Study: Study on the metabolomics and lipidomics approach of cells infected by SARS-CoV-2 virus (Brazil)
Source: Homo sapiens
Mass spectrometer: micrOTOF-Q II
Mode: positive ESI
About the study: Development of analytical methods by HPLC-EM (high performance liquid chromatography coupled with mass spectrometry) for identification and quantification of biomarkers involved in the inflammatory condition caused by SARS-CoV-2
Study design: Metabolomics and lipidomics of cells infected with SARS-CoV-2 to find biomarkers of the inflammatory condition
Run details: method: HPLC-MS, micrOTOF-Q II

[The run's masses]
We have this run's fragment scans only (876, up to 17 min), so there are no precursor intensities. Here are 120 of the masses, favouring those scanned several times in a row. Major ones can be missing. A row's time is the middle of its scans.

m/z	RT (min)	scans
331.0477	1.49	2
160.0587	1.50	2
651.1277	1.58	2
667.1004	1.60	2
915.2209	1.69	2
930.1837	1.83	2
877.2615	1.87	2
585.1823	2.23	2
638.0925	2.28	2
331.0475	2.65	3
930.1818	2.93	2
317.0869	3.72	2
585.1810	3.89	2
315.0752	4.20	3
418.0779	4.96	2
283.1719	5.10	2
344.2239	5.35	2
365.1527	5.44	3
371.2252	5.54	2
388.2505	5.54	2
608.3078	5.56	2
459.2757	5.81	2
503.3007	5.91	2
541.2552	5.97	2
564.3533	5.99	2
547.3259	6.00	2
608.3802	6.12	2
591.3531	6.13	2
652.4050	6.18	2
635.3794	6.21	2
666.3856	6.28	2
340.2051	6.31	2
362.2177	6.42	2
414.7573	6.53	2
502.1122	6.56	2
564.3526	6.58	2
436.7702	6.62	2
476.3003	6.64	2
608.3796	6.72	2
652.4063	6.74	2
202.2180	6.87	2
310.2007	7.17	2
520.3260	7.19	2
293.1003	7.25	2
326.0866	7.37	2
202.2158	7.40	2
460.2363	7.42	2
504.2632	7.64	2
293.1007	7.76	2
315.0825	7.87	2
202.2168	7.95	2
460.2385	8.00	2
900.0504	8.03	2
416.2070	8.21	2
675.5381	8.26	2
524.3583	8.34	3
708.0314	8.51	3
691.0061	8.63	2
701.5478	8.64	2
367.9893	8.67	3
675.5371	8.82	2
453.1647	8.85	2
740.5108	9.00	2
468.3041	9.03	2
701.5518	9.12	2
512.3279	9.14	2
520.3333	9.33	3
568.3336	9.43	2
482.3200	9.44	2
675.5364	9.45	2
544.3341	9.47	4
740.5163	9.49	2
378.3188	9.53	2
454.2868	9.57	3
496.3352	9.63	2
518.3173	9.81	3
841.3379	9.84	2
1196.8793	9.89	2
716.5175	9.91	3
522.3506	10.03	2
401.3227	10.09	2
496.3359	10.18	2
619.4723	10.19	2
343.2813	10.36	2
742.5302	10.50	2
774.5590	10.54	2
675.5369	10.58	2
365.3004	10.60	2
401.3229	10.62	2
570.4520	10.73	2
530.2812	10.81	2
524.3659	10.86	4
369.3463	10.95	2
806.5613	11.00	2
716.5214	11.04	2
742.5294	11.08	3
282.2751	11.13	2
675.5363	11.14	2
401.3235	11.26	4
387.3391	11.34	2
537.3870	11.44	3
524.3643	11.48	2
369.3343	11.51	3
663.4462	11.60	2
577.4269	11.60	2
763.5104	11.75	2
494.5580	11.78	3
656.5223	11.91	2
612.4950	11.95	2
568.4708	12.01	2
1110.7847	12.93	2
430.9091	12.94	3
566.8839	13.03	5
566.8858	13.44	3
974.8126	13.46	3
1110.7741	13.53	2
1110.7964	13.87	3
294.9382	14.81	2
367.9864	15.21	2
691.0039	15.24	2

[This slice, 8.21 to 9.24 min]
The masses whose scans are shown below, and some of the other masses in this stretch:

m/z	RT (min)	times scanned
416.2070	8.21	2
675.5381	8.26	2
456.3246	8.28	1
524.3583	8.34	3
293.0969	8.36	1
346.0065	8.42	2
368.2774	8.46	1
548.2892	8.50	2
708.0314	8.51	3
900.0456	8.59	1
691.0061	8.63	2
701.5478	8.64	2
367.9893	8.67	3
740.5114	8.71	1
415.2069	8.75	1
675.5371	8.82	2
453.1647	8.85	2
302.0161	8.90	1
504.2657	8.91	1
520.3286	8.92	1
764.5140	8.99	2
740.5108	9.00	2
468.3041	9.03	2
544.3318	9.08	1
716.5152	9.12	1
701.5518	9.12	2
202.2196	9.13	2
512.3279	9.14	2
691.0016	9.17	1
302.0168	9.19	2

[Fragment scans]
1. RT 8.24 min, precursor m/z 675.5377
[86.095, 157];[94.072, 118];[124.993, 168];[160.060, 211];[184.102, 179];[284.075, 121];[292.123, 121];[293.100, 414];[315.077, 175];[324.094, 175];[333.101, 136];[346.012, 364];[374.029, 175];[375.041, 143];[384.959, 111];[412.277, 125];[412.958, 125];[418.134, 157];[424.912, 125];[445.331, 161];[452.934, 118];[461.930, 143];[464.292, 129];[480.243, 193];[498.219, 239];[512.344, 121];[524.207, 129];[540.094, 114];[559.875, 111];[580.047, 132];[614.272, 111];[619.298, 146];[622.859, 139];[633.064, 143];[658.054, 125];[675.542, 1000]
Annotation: Best ion formula, uncertain: C37H76N2O6P+. A better scan would help confirm this. Some main peaks are unassigned, so the spectrum may be mixed.

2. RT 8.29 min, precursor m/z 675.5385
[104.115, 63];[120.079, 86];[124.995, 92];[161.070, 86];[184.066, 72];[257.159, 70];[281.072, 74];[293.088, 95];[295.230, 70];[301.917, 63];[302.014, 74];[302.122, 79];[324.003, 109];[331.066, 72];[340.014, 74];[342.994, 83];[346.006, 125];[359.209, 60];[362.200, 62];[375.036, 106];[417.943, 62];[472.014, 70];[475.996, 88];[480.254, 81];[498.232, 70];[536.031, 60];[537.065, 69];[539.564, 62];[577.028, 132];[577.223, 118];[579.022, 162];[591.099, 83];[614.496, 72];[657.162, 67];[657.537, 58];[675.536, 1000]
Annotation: Best ion formula, uncertain: C37H76N2O6P+. A better scan would help confirm this.

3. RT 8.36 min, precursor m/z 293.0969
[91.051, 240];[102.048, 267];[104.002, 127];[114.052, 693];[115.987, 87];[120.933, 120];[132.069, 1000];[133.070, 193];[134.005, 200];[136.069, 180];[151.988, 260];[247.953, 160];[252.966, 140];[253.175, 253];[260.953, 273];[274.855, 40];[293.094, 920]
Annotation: Best ion formula, uncertain: C10H17N2O8+.

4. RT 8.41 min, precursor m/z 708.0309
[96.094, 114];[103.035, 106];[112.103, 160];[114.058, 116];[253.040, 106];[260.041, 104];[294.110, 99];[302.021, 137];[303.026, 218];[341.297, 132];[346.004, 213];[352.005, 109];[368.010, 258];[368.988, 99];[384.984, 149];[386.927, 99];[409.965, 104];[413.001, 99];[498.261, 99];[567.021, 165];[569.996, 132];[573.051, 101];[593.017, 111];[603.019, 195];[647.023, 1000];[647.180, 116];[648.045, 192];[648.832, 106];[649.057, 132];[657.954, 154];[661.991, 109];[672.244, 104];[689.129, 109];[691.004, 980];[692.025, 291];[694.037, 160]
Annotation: Neutral losses: NH3 to 691.004, C2H6O to 661.991.

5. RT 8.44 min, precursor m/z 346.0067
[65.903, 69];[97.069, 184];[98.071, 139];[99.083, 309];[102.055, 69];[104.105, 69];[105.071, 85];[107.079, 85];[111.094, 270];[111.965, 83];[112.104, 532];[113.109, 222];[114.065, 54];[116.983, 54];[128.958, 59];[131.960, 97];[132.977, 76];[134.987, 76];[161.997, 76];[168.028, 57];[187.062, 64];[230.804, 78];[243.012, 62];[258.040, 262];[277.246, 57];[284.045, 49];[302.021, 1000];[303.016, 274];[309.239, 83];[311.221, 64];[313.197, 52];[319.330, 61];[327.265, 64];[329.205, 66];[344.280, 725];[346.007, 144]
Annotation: Small ions: 105.071 C8H9+, 102.055 C4H8NO2+.

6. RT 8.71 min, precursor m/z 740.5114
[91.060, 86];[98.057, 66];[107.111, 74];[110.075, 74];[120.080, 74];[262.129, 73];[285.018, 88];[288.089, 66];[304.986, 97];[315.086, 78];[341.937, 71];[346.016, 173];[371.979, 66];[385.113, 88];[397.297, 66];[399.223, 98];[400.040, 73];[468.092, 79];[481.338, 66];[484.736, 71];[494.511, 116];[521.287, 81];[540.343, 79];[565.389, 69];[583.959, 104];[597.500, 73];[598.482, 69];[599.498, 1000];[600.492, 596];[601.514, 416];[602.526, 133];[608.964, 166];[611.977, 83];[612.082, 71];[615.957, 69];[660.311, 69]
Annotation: Best ion formula, uncertain: C41H75NO8P+. A better scan would help confirm this.
Peak formulas, by exact mass:
  120.080 C8H10N+
  540.343 C29H51NO6P+
  597.500 C36H70O4P+ (loss of C5H5NO4)
  599.498 C39H67O4+ (loss of C2H8NO4P)
  601.514 C39H69O4+ (loss of C2H6NO4P)

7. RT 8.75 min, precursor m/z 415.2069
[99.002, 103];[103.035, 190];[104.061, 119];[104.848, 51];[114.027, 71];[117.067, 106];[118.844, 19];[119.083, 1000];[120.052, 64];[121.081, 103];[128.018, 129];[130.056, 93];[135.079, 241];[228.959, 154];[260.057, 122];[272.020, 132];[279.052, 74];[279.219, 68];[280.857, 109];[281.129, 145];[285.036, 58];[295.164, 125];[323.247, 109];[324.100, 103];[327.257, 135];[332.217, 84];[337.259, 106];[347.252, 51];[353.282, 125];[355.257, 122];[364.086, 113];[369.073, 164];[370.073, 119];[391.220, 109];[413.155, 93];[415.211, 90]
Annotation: Best ion formula, uncertain: C22H32NaO6+. Some main peaks are unassigned, so the spectrum may be mixed.

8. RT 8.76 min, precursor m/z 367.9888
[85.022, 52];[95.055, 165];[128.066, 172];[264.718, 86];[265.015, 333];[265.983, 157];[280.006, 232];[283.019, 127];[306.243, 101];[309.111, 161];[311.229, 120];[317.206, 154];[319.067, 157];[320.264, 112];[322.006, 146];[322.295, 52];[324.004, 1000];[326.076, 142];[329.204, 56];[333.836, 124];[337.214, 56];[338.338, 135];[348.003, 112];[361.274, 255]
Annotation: Not annotated.

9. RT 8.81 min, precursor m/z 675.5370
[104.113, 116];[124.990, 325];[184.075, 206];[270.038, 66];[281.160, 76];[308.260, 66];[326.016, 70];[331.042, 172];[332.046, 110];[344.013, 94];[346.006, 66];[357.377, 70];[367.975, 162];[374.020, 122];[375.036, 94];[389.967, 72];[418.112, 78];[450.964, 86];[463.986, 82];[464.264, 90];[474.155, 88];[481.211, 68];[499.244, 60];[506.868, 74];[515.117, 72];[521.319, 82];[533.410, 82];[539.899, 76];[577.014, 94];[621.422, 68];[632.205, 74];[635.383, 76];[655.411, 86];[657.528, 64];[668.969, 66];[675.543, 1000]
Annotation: Probably SM 32:1;O2, C37H75N2O6P, as [M+H]+.

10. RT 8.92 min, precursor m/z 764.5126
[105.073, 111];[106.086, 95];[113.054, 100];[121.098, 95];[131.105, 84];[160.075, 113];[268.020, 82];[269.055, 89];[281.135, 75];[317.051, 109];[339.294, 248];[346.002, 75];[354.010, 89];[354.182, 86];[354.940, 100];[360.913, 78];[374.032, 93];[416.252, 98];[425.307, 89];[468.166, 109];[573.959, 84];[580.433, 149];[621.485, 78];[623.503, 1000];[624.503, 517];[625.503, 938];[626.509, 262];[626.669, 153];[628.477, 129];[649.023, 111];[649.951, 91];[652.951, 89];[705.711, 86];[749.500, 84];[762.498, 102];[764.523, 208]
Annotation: Tentatively the lipid PE O-36:4;O (C41H76NO8P, [M+Na]+).
Peak formulas, by exact mass:
  106.086 C4H12NO2+
  131.105 C7H15O2+
  160.075 C10H10NO+
  624.503 C35H72NNaO4P+ (loss of C6H4O4)
  764.523 C41H76NNaO8P+ (precursor)

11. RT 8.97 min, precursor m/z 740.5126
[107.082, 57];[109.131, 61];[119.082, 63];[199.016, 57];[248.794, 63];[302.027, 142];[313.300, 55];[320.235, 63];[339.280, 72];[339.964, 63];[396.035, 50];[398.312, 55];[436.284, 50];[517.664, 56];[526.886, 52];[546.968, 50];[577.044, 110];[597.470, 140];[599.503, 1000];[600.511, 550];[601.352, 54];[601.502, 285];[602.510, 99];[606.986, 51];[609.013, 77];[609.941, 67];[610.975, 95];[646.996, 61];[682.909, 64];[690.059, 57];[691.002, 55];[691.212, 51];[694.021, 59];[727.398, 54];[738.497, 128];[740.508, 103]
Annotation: [M+H]+ of PE 36:4, C41H74NO8P (rule-based lipid annotation). Sum composition; the individual chains are not resolved.
Peak formulas, by exact mass:
  599.503 C39H67O4+ (loss of C2H8NO4P)
  600.511 C35H71NO4P+ (loss of C6H4O4)
  602.510 C38H68NO4+ (loss of C3H7O4P)

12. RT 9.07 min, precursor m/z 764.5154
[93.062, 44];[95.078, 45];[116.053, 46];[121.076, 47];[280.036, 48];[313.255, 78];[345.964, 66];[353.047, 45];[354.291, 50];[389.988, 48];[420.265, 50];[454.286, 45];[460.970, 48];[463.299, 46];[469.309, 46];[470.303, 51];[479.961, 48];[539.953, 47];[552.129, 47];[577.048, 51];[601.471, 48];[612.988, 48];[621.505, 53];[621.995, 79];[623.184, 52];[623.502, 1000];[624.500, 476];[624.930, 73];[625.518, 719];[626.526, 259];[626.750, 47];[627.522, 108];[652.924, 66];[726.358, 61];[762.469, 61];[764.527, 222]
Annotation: phosphatidylethanolamine; PE 38:6; C43H74NO8P; [M+H]+. Sum composition; the individual chains are not resolved.
Peak formulas, by exact mass:
  470.303 C25H45NO5P+
  601.471 C38H66O3P+ (loss of C5H9NO5)
  623.502 C41H67O4+ (loss of C2H8NO4P)
  625.518 C41H69O4+ (loss of C2H6NO4P)
  764.527 C43H75NO8P+ (precursor)

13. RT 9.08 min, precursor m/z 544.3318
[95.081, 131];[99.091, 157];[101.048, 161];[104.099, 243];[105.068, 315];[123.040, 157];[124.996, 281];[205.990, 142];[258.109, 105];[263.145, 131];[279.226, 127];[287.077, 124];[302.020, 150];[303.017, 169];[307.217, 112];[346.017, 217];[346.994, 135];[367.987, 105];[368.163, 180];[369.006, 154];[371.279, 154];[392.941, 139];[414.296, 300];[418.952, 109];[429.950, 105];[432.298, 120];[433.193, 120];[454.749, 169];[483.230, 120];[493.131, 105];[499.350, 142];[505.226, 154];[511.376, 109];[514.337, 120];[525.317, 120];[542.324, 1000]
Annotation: Best ion formula, uncertain: C28H51NO7P+. A better scan would help confirm this.

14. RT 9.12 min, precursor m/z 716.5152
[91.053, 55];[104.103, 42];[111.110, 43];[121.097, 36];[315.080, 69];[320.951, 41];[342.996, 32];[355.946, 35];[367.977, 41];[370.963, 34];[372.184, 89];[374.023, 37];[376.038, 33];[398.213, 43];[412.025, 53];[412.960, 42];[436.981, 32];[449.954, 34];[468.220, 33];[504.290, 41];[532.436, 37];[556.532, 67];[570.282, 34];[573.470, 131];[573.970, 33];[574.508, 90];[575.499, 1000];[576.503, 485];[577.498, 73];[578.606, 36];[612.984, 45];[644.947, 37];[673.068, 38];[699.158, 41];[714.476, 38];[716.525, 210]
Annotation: [M+H]+ of PE 34:2, C39H74NO8P (rule-based lipid annotation).
Peak formulas, by exact mass:
  91.053 C7H7+
  575.499 C37H67O4+ (loss of C2H8NO4P)
  716.525 C39H75NO8P+ (precursor)

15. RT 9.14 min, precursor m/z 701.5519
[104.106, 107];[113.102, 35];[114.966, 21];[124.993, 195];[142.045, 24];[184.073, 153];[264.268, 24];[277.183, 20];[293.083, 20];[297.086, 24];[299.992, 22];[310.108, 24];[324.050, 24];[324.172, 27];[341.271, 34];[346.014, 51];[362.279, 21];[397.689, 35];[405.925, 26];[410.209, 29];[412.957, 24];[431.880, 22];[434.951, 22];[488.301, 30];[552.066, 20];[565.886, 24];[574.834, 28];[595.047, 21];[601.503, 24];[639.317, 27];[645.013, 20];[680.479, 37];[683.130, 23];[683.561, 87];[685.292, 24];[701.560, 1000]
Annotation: Level 3: SM 34:2;O2 | C39H77N2O6P | [M+H]+. Only the total of carbons and double bonds is known.
Peak formulas, by exact mass:
  104.106 C5H14NO+
  184.073 C5H15NO4P+
  264.268 C18H34N+
  362.279 C19H41NO3P+
  601.503 C34H70N2O4P+ (loss of C5H8O2)
  701.560 C39H78N2O6P+ (precursor)

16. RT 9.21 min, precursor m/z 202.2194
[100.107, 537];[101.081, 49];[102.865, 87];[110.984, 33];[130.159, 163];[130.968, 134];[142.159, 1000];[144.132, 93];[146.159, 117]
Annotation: Not annotated.

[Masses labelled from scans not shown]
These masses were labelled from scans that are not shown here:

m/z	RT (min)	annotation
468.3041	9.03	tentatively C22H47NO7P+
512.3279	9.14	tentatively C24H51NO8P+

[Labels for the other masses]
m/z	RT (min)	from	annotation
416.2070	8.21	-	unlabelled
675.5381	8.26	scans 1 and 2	tentatively C37H76N2O6P+ (the spectrum may be mixed)
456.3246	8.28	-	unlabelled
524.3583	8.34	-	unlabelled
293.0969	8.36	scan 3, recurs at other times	tentatively C10H17N2O8+ (perhaps background, or a peak's tail)
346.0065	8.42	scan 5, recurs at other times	unlabelled (perhaps background, or a peak's tail)
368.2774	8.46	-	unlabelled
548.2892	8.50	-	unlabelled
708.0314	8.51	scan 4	unlabelled
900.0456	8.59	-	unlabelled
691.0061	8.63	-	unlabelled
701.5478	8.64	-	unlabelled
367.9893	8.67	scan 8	unlabelled
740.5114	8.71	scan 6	tentatively C41H75NO8P+
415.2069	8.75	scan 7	tentatively C22H32NaO6+ (the spectrum may be mixed)
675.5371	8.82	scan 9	likely SM 32:1;O2, C37H75N2O6P [M+H]+
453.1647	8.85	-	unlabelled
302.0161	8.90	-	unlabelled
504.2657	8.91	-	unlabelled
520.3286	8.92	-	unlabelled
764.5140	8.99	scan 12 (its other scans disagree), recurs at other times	PE 38:6, C43H74NO8P [M+H]+ (perhaps background, or a peak's tail)
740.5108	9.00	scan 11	PE 36:4, C41H74NO8P [M+H]+
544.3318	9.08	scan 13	tentatively C28H51NO7P+
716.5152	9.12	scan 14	PE 34:2, C39H74NO8P [M+H]+
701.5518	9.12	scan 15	SM 34:2;O2, C39H77N2O6P [M+H]+
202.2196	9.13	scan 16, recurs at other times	unlabelled (perhaps background, or a peak's tail)
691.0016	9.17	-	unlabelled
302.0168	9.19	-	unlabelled